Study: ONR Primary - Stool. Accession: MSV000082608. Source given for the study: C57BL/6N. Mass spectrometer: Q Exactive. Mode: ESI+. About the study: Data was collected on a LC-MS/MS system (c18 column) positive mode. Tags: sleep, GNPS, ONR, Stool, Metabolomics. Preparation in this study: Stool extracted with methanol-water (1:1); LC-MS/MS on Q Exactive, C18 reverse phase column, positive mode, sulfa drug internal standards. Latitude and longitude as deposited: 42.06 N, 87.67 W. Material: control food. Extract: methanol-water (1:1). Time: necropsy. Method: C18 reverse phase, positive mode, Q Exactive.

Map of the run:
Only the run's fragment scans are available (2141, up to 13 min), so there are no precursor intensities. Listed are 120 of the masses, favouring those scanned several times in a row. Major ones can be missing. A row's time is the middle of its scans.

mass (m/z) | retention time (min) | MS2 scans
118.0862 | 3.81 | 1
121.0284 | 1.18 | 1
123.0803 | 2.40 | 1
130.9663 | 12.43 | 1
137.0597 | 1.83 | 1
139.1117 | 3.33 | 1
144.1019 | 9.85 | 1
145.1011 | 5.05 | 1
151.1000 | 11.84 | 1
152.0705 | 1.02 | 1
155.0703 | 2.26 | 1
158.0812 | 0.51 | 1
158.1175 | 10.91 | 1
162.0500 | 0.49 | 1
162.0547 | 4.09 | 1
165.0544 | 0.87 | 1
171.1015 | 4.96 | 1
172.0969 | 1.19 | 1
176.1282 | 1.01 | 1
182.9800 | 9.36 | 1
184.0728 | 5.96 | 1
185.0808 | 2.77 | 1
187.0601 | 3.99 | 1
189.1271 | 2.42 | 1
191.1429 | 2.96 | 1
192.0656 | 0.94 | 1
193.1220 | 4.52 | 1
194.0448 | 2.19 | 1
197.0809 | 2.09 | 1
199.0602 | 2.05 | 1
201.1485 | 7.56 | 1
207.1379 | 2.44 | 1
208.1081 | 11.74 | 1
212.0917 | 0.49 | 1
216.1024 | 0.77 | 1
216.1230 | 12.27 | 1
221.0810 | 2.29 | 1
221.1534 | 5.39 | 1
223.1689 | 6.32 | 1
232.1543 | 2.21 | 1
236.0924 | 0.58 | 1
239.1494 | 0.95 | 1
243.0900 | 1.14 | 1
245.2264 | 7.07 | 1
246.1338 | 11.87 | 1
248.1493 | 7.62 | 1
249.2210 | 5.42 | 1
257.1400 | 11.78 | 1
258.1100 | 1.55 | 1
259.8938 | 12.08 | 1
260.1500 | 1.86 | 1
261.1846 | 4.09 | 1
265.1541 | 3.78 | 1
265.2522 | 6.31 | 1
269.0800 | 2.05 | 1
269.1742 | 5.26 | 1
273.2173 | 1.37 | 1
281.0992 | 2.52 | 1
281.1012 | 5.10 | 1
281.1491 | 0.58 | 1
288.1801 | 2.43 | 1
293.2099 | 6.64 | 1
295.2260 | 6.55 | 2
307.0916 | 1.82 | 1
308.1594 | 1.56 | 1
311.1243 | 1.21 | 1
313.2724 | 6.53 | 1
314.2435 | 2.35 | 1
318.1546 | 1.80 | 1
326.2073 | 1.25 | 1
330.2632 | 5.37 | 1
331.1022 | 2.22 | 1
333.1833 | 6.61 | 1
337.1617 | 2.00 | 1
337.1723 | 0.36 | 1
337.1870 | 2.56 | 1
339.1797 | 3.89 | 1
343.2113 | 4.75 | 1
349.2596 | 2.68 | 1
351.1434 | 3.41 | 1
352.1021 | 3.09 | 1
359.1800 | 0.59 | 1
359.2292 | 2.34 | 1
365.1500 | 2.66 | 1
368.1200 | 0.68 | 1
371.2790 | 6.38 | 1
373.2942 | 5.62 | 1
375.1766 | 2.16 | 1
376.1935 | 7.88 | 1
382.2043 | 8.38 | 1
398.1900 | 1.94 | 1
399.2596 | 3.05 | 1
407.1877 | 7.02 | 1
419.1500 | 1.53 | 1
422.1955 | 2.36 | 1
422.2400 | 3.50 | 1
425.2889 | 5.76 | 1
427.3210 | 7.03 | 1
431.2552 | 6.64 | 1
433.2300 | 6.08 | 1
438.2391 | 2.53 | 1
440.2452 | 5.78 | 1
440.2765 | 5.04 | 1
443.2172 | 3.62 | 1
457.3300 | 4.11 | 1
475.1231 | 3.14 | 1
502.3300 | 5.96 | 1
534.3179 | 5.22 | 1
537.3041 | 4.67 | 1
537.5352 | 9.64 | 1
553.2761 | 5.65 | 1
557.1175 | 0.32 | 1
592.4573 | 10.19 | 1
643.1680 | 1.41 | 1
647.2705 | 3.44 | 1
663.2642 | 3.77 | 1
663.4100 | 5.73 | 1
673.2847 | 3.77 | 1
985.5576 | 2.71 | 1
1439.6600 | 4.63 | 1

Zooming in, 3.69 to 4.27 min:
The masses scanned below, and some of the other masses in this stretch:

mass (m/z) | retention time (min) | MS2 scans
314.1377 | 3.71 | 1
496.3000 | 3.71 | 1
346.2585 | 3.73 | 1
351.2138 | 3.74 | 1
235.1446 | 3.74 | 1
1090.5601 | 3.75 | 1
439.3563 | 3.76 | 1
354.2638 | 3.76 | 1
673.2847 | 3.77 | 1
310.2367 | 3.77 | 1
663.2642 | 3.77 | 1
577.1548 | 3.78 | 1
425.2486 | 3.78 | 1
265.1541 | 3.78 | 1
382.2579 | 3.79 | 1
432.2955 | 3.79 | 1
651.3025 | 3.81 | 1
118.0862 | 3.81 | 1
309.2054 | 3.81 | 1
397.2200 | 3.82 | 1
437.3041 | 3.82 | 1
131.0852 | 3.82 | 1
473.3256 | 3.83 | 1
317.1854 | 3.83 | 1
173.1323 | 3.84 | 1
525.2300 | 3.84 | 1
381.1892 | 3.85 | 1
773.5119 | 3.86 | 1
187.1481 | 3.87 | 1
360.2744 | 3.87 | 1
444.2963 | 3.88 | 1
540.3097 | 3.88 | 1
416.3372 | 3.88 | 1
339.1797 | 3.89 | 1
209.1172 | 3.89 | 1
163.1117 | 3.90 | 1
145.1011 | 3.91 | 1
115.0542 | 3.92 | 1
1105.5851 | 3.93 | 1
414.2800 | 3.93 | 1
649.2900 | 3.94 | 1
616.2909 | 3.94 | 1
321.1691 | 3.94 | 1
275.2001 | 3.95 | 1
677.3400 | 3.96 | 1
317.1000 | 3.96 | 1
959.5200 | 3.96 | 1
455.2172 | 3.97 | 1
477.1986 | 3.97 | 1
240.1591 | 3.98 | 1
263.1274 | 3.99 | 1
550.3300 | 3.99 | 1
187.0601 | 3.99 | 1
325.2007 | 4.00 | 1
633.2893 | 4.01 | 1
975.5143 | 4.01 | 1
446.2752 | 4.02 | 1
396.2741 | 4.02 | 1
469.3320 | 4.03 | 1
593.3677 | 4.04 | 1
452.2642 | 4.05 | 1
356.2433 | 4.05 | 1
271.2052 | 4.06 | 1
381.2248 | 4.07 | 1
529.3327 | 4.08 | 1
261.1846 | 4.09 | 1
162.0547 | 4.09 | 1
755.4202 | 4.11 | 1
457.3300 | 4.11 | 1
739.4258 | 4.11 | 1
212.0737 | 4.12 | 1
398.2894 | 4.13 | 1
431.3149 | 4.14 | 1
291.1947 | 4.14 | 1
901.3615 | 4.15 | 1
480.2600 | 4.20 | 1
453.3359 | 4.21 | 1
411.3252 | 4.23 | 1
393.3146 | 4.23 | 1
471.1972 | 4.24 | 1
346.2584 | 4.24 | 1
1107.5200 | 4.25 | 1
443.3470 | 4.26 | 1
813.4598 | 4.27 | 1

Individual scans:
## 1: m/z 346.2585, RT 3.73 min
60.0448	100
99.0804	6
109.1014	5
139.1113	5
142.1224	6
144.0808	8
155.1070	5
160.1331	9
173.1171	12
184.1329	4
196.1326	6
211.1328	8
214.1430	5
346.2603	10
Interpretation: Ion C18H36NO5+, likely [M+H]+ of C18H35NO5; structure open. A better scan would help confirm this. Confidence 0.78.
Peaks:
- 60.0448 = C2H6NO+
- 99.0804 = C6H11O+
- 109.1014 = C8H13+
- 139.1113 = C9H15O+
- 142.1224 = C8H16NO+
- 144.0808 = C10H10N+
- 155.1070 = C9H15O2+
- 160.1331 = C8H18NO2+
- 173.1171 = C9H17O3+
- 184.1329 = C10H18NO2+
- 214.1430 = C11H20NO3+
- 346.2603 = precursor

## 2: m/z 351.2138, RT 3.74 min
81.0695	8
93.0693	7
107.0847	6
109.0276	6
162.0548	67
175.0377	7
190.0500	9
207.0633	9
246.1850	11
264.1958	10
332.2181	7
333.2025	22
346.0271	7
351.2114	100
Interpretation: Mass differences fit H2O to 333.2025. By mass alone: 93.0693 C7H9+, 81.0695 C6H9+. No formula scored well. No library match.

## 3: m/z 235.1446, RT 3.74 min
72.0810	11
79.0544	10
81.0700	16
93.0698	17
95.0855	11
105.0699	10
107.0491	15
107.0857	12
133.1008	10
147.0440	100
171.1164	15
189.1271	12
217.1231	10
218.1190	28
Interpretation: Likely Coumaroyl putrescin, NCCCCNC(=O)C=Cc1ccc(O)cc1 (C13H18N2O2, [M+H]+). Confidence 0.81. Likely class: Cinnamic acids and derivatives. A better scan would help confirm this.
Ranked candidates for C13H18N2O2 [M+H]+:
- Coumaroyl putrescin, NCCCCNC(=O)C=Cc1ccc(O)cc1 0.81
- other 0.19
Peaks:
- 72.0810 = C4H10N+
- 79.0544 = C6H7+
- 81.0700 = C6H9+
- 93.0698 = C7H9+
- 95.0855 = C7H11+
- 105.0699 = C8H9+
- 107.0491 = C7H7O+
- 107.0857 = C8H11+
- 133.1008 = C10H13+
- 147.0440 = C9H7O2+ coumaroyl acylium

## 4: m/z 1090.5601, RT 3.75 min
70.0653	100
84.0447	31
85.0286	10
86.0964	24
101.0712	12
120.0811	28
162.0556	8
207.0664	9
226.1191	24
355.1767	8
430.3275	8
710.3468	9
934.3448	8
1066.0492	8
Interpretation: Ion formula probably C58H76N9O12+. Confidence 0.55.
Peaks:
- 70.0653 = C4H8N+
- 84.0447 = C4H6NO+
- 85.0286 = C4H5O2+
- 86.0964 = C5H12N+
- 101.0712 = C4H9N2O+
- 120.0811 = C8H10N+
- 162.0556 = C9H8NO2+
- 207.0664 = C12H7N4+
- 226.1191 = C10H16N3O3+
- 355.1767 = C19H23N4O3+

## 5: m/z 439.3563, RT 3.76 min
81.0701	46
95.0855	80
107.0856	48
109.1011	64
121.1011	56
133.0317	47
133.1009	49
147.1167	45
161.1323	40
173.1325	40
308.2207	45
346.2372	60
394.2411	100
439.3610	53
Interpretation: By mass alone: 173.1325 C13H17+, 161.1323 C12H17+, 147.1167 C11H15+, 133.1009 C10H13+, 121.1011 C9H13+, 109.1011 C8H13+, 107.0856 C8H11+, 95.0855 C7H11+, 81.0701 C6H9+. No formula scored well. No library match.

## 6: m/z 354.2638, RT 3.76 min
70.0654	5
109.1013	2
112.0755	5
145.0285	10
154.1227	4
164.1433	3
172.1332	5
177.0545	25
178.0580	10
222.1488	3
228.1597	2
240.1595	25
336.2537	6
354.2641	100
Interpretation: Ion formula probably C20H36NO4+. Confidence 0.80.
Peaks:
- 70.0654 = C4H8N+
- 109.1013 = C8H13+
- 112.0755 = C6H10NO+
- 145.0285 = C9H5O2+
- 154.1227 = C9H16NO+
- 164.1433 = C11H18N+
- 172.1332 = C9H18NO2+
- 177.0545 = C10H9O3+
- 222.1488 = C13H20NO2+
- 228.1597 = C12H22NO3+
- 240.1595 = C13H22NO3+
- 336.2537 = C20H34NO3+
- 354.2641 = precursor

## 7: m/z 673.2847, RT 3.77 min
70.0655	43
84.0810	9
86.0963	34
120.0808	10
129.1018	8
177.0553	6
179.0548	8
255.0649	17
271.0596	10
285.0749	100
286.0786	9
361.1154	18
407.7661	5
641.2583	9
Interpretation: Ion formula probably C34H42N4NaO9+. This spectrum alone may not be enough to confirm it. Confidence 0.56.
Peaks:
- 70.0655 = C4H8N+
- 84.0810 = C5H10N+
- 86.0963 = C5H12N+
- 120.0808 = C8H10N+
- 129.1018 = C6H13N2O+
- 177.0553 = C10H9O3+
- 641.2583 = C33H38N4NaO8+

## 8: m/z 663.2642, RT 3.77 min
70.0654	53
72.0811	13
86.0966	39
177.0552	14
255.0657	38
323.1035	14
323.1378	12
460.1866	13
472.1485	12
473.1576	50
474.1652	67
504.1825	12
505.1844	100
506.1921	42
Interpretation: Mass differences fit C8H13NO5 to 460.1866. By mass alone: 86.0966 C5H12N+, 72.0811 C4H10N+, 70.0654 C4H8N+. No formula scored well. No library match.

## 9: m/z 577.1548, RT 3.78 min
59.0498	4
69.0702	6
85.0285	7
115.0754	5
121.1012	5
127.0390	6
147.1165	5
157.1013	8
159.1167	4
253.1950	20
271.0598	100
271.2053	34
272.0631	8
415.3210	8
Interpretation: Ion C27H29O14+, likely [M+H]+ of C27H28O14; structure open. Confidence 0.84.
Peaks:
- 59.0498 = C3H7O+
- 69.0702 = C5H9+
- 85.0285 = C4H5O2+
- 115.0754 = C6H11O2+
- 121.1012 = C9H13+
- 127.0390 = C6H7O3+
- 147.1165 = C11H15+
- 157.1013 = C12H13+
- 159.1167 = C12H15+
- 253.1950 = C19H25+
- 271.0598 = C15H11O5+

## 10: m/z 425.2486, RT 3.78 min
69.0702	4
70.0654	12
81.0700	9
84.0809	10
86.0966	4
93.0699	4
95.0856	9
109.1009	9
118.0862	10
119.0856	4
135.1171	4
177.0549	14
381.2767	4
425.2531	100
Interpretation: By mass alone: 135.1171 C10H15+, 119.0856 C9H11+, 118.0862 C5H12NO2+, 109.1009 C8H13+, 95.0856 C7H11+, 93.0699 C7H9+, 86.0966 C5H12N+, 84.0809 C5H10N+, 81.0700 C6H9+, 70.0654 C4H8N+, 69.0702 C5H9+. No formula scored well. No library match.

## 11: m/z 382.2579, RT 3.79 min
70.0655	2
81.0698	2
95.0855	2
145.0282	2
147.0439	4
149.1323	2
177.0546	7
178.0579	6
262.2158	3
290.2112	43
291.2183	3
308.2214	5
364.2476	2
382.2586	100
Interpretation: Ion formula probably C21H36NO5+. Confidence 0.59.
Peaks:
- 70.0655 = C4H8N+
- 81.0698 = C6H9+
- 95.0855 = C7H11+
- 145.0282 = C9H5O2+
- 147.0439 = C9H7O2+
- 149.1323 = C11H17+
- 177.0546 = C10H9O3+
- 262.2158 = C17H28NO+
- 290.2112 = C18H28NO2+
- 308.2214 = C18H30NO3+
- 382.2586 = precursor

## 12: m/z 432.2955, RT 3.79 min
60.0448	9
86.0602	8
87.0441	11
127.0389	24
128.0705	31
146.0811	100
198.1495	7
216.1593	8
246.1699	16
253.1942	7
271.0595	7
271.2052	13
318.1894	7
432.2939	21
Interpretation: Ion formula probably C22H42NO7+. Confidence 0.66.
Peaks:
- 60.0448 = C2H6NO+
- 86.0602 = C4H8NO+
- 87.0441 = C4H7O2+
- 127.0389 = C6H7O3+
- 128.0705 = C6H10NO2+
- 146.0811 = C6H12NO3+
- 198.1495 = C11H20NO2+
- 216.1593 = C11H22NO3+
- 246.1699 = C12H24NO4+
- 253.1942 = C19H25+
- 271.2052 = C19H27O+
- 432.2939 = precursor

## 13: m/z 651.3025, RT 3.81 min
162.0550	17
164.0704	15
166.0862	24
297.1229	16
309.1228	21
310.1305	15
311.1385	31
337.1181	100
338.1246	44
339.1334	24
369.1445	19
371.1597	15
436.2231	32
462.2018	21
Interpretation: No formula scored well. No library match.

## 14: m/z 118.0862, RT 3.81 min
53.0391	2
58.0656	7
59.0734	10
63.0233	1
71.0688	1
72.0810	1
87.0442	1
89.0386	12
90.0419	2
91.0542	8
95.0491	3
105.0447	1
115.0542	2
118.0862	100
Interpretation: Composition C5H12NO2+; not identified further.

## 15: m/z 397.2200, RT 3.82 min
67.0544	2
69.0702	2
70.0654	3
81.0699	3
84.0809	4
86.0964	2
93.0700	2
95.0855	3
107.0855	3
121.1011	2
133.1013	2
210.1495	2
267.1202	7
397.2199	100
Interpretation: By mass alone: 133.1013 C10H13+, 121.1011 C9H13+, 107.0855 C8H11+, 95.0855 C7H11+, 93.0700 C7H9+, 86.0964 C5H12N+, 84.0809 C5H10N+, 81.0699 C6H9+, 70.0654 C4H8N+, 69.0702 C5H9+, 67.0544 C5H7+. No formula scored well. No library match.

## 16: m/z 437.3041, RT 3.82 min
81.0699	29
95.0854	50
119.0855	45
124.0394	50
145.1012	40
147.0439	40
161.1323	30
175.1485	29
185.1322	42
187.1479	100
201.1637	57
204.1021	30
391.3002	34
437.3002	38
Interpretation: Mass differences fit CH2O2 to 391.3002. By mass alone: 161.1323 C12H17+, 145.1012 C11H13+, 124.0394 C6H6NO2+, 119.0855 C9H11+, 95.0854 C7H11+, 81.0699 C6H9+. Candidate ion formulas, none certain: C21H45N2O5S+ 0.14. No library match.

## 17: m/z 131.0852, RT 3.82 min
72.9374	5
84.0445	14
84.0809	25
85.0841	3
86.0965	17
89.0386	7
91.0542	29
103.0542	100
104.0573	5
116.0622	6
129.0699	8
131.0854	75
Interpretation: Mass differences fit C2H4 to 103.0542. By mass alone: 129.0699 C10H9+, 103.0542 C8H7+, 91.0542 C7H7+, 89.0386 C7H5+. No formula scored well. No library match.

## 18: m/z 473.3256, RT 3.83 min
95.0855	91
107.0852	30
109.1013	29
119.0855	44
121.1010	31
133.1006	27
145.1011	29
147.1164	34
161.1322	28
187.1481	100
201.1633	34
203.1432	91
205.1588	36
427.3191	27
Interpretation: Mass differences fit CH2O2 to 427.3191. By mass alone: 161.1322 C12H17+, 147.1164 C11H15+, 145.1011 C11H13+, 133.1006 C10H13+, 121.1010 C9H13+, 119.0855 C9H11+, 109.1013 C8H13+, 107.0852 C8H11+, 95.0855 C7H11+. No formula scored well. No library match.

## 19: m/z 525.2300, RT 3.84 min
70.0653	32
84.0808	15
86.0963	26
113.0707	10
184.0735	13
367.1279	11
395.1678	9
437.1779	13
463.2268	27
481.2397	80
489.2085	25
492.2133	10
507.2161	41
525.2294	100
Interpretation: Mass differences fit 2 H2O to 489.2085, CO2 to 481.2397. By mass alone: 113.0707 C5H9N2O+, 86.0963 C5H12N+, 84.0808 C5H10N+, 70.0653 C4H8N+. No formula scored well. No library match.

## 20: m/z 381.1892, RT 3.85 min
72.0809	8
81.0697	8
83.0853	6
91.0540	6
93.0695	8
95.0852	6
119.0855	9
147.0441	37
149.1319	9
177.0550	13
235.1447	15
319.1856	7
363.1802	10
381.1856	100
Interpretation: By mass alone: 149.1319 C11H17+, 119.0855 C9H11+, 95.0852 C7H11+, 93.0695 C7H9+, 91.0540 C7H7+, 83.0853 C6H11+, 81.0697 C6H9+, 72.0809 C4H10N+. Candidate ion formulas, none certain: C19H26N4NaO3+ 0.08. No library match.

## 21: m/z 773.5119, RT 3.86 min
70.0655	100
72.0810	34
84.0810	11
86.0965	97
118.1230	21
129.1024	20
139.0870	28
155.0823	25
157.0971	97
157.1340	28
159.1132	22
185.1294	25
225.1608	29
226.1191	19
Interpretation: By mass alone: 159.1132 C7H15N2O2+, 157.1340 C8H17N2O+, 157.0971 C7H13N2O2+, 139.0870 C7H11N2O+, 129.1024 C6H13N2O+, 118.1230 C6H16NO+, 86.0965 C5H12N+, 84.0810 C5H10N+, 72.0810 C4H10N+, 70.0655 C4H8N+. No formula scored well. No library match.

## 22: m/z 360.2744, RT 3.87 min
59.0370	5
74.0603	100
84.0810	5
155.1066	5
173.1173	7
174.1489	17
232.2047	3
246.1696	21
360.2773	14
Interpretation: Ion formula probably C19H38NO5+. A better scan would help confirm this. Confidence 0.72.
Peaks:
- 74.0603 = C3H8NO+
- 84.0810 = C5H10N+
- 155.1066 = C9H15O2+
- 173.1173 = C9H17O3+
- 174.1489 = C9H20NO2+
- 246.1696 = C12H24NO4+
- 360.2773 = precursor

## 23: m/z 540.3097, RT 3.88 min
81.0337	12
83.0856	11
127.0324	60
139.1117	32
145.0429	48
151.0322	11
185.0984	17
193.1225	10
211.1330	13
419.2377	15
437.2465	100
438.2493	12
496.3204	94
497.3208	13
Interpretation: Mass differences fit CO2 to 496.3204. By mass alone: 139.1117 C9H15O+, 83.0856 C6H11+, 81.0337 C5H5O+. Candidate ion formulas, none certain: C27H46N3O6S+ 0.16. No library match.

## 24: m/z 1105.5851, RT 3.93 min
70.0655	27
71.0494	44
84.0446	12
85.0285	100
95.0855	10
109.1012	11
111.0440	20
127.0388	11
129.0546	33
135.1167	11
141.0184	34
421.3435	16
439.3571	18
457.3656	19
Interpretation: By mass alone: 141.0184 C6H5O4+, 135.1167 C10H15+, 129.0546 C6H9O3+, 127.0388 C6H7O3+, 111.0440 C6H7O2+, 109.1012 C8H13+, 95.0855 C7H11+, 85.0285 C4H5O2+, 84.0446 C4H6NO+, 71.0494 C4H7O+, 70.0655 C4H8N+. No formula scored well. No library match.

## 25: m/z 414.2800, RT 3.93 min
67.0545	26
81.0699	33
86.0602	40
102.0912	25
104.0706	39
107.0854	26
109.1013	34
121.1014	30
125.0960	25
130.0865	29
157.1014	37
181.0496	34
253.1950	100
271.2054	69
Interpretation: By mass alone: 157.1014 C12H13+, 130.0865 C6H12NO2+, 125.0960 C8H13O+, 121.1014 C9H13+, 109.1013 C8H13+, 107.0854 C8H11+, 104.0706 C4H10NO2+, 102.0912 C5H12NO+, 86.0602 C4H8NO+, 81.0699 C6H9+, 67.0545 C5H7+. No formula scored well. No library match.

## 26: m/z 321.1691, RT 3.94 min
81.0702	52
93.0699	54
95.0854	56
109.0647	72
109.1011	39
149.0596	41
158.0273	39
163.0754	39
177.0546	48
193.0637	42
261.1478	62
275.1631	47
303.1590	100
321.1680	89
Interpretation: Composition C18H25O5+; not identified further. Confidence 0.99.
Peaks:
- 81.0702 = C6H9+
- 93.0699 = C7H9+
- 95.0854 = C7H11+
- 109.0647 = C7H9O+
- 109.1011 = C8H13+
- 149.0596 = C9H9O2+
- 163.0754 = C10H11O2+
- 177.0546 = C10H9O3+
- 261.1478 = C16H21O3+
- 275.1631 = C17H23O3+
- 303.1590 = C18H23O4+
- 321.1680 = precursor

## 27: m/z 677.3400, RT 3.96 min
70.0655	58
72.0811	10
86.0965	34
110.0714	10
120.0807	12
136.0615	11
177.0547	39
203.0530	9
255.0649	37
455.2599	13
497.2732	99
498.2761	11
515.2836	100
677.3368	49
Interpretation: By mass alone: 136.0615 C5H6N5+, 120.0807 C8H10N+, 110.0714 C5H8N3+, 86.0965 C5H12N+, 72.0811 C4H10N+, 70.0655 C4H8N+. Candidate ion formulas, none certain: C36H50N2NaO9+ 0.12. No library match.

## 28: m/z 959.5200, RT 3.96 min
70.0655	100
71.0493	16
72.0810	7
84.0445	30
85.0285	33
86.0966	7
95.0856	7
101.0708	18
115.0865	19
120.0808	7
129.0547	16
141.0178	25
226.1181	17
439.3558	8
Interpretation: By mass alone: 129.0547 C6H9O3+, 120.0808 C8H10N+, 115.0865 C5H11N2O+, 101.0708 C4H9N2O+, 95.0856 C7H11+, 86.0966 C5H12N+, 85.0285 C4H5O2+, 84.0445 C4H6NO+, 72.0810 C4H10N+, 71.0493 C4H7O+, 70.0655 C4H8N+. No formula scored well. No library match.

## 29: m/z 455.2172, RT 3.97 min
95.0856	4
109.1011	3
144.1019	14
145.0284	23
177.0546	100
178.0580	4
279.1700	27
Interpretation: Ion C25H31N2O6+, likely [M+H]+ of C25H30N2O6; structure open. Confidence 0.96. Likely class: Cinnamic acids and derivatives.
Ranked candidates for C25H30N2O6 [M+H]+:
- COc1cc(C=CC(=O)NCCCCCNC(=O)C=Cc2ccc(O)c(OC)c2)ccc1O (in silico) 0.21
- other 0.79
Peaks:
- 144.1019 = C7H14NO2+
- 145.0284 = C9H5O2+
- 177.0546 = C10H9O3+
- 279.1700 = C15H23N2O3+

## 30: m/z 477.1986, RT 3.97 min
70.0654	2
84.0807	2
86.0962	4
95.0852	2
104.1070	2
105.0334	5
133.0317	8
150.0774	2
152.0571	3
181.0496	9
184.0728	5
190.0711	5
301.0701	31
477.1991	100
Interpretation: Appears at about the same time as scan 29, and the two masses fit one molecule, C25H30N2O6, as [M+H]+ there and [M+Na]+ here. The ion is then C25H30N2NaO6+.
Peaks:
- 70.0654 = C4H8N+
- 84.0807 = C5H10N+
- 86.0962 = C5H12N+
- 95.0852 = C7H11+
- 104.1070 = C5H14NO+
- 105.0334 = C7H5O+
- 181.0496 = C9H9O4+
- 190.0711 = C7H12NO5+
- 301.0701 = C16H13O6+
- 477.1991 = precursor

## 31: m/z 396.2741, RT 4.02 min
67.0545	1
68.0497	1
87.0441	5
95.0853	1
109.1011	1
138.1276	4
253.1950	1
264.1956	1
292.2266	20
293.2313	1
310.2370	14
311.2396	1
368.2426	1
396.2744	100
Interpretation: Ion formula probably C22H38NO5+. Confidence 0.77.
Peaks:
- 67.0545 = C5H7+
- 68.0497 = C4H6N+
- 87.0441 = C4H7O2+
- 95.0853 = C7H11+
- 109.1011 = C8H13+
- 138.1276 = C9H16N+
- 253.1950 = C19H25+
- 264.1956 = C16H26NO2+
- 292.2266 = C18H30NO2+
- 310.2370 = C18H32NO3+
- 368.2426 = C20H34NO5+
- 396.2744 = precursor

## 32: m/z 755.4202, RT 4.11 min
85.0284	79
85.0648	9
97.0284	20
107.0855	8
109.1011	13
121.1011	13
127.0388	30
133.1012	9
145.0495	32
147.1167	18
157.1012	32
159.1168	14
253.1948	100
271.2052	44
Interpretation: Ion C39H63O14+, likely [M+H]+ of C39H62O14; structure open. Confidence 0.98. Likely class: Steroids and steroid derivatives.
Peaks:
- 85.0284 = C4H5O2+
- 85.0648 = C5H9O+
- 97.0284 = C5H5O2+
- 107.0855 = C8H11+
- 109.1011 = C8H13+
- 121.1011 = C9H13+
- 127.0388 = C6H7O3+
- 133.1012 = C10H13+
- 145.0495 = C6H9O4+
- 147.1167 = C11H15+
- 157.1012 = C12H13+
- 159.1168 = C12H15+
- 253.1948 = C19H25+
- 271.2052 = C19H27O+

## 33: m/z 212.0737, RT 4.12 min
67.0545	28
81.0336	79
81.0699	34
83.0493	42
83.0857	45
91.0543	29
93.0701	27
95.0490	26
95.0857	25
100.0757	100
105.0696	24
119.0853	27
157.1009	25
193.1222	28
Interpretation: Ion C10H14NO2S+, likely [M+H]+ of C10H13NO2S; structure open. Confidence 0.76.
Peaks:
- 67.0545 = C5H7+
- 81.0336 = C5H5O+
- 81.0699 = C6H9+
- 83.0493 = C5H7O+
- 83.0857 = C6H11+
- 91.0543 = C7H7+
- 93.0701 = C7H9+
- 95.0490 = C6H7O+
- 95.0857 = C7H11+
- 100.0757 = C5H10NO+
- 105.0696 = C8H9+
- 119.0853 = C9H11+

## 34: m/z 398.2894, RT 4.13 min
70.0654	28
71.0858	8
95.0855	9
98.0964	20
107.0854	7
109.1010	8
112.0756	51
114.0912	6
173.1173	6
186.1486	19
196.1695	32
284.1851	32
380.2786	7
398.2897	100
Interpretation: Ion formula probably C22H40NO5+. Confidence 0.81.
Peaks:
- 70.0654 = C4H8N+
- 71.0858 = C5H11+
- 95.0855 = C7H11+
- 98.0964 = C6H12N+
- 107.0854 = C8H11+
- 109.1010 = C8H13+
- 112.0756 = C6H10NO+
- 114.0912 = C6H12NO+
- 173.1173 = C9H17O3+
- 186.1486 = C10H20NO2+
- 196.1695 = C12H22NO+
- 284.1851 = C15H26NO4+
- 380.2786 = C22H38NO4+
- 398.2897 = precursor

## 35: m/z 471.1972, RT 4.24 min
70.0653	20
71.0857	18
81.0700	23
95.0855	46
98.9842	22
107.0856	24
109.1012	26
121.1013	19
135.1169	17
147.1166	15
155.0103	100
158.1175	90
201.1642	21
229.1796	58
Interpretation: By mass alone: 158.1175 C8H16NO2+, 147.1166 C11H15+, 135.1169 C10H15+, 121.1013 C9H13+, 109.1012 C8H13+, 107.0856 C8H11+, 95.0855 C7H11+, 81.0700 C6H9+, 71.0857 C5H11+, 70.0653 C4H8N+. No formula scored well. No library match.

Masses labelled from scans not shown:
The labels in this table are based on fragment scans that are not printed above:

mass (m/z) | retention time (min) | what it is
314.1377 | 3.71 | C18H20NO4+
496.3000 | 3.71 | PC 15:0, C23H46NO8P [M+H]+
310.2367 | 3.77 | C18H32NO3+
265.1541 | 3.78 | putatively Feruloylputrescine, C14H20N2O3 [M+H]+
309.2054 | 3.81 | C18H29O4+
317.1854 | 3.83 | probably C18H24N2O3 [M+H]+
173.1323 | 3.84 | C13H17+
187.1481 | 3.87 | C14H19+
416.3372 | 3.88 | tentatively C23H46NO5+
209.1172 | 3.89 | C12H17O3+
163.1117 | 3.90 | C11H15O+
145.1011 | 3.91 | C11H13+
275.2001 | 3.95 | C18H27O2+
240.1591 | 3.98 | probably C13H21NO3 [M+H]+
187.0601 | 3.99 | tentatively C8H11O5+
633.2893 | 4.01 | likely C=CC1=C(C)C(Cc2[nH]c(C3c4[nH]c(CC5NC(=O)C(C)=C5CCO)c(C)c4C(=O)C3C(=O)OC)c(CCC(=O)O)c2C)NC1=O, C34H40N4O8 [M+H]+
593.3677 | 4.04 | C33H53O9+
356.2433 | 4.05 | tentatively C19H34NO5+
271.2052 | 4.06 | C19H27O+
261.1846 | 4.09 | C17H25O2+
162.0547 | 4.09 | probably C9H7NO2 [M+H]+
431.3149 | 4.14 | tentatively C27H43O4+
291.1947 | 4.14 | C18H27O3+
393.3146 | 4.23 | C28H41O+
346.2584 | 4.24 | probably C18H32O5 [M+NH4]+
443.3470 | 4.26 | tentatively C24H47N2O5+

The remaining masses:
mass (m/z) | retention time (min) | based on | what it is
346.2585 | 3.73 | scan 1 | probably C18H35NO5 [M+H]+
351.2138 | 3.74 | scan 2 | unassigned
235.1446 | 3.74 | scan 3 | likely Coumaroyl putrescin, C13H18N2O2 [M+H]+
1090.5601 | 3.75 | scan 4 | tentatively C58H76N9O12+
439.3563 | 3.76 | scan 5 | unassigned
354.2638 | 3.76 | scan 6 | tentatively C20H36NO4+
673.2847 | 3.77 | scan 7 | tentatively C34H42N4NaO9+
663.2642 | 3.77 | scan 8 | unassigned
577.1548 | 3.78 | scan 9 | probably C27H28O14 [M+H]+
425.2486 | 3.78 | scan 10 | unassigned
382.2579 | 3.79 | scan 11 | tentatively C21H36NO5+
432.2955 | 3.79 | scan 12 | tentatively C22H42NO7+
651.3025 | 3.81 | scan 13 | unassigned
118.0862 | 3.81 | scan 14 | probably C5H12NO2+
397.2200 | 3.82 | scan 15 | unassigned
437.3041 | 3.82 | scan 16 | unassigned
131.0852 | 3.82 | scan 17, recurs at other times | unassigned (perhaps background, or a peak's tail)
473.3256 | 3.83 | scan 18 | unassigned
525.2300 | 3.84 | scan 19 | unassigned
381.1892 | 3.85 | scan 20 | unassigned
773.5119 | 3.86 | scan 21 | unassigned
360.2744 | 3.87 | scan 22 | tentatively C19H38NO5+
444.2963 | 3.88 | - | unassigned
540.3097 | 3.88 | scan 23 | unassigned
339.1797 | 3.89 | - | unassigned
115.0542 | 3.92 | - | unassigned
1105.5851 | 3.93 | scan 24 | unassigned
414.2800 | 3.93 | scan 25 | unassigned
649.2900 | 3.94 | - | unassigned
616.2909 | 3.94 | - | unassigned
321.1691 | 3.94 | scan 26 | C18H25O5+
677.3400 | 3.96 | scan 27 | unassigned
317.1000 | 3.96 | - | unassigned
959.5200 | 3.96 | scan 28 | unassigned
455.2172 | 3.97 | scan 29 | probably C25H30N2O6 [M+H]+
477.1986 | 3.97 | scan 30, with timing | probably [M+Na]+ of the molecule that gives 455.2172 (C25H30N2O6)
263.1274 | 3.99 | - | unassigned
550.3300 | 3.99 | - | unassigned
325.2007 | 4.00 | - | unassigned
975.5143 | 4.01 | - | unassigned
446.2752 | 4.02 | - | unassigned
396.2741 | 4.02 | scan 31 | tentatively C22H38NO5+
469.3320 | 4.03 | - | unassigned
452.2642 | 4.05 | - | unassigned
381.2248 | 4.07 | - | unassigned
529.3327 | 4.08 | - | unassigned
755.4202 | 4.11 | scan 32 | probably C39H62O14 [M+H]+
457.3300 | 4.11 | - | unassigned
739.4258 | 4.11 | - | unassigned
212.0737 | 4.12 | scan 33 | probably C10H13NO2S [M+H]+
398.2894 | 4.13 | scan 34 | tentatively C22H40NO5+
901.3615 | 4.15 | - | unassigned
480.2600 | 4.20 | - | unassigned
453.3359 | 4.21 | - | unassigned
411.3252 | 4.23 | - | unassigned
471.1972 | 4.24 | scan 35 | unassigned
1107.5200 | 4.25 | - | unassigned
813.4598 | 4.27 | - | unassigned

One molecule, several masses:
- At 3.97 min, 2 masses probably come from one molecule, C25H30N2O6: 455.2172 [M+H]+ and 477.1986 [M+Na]+.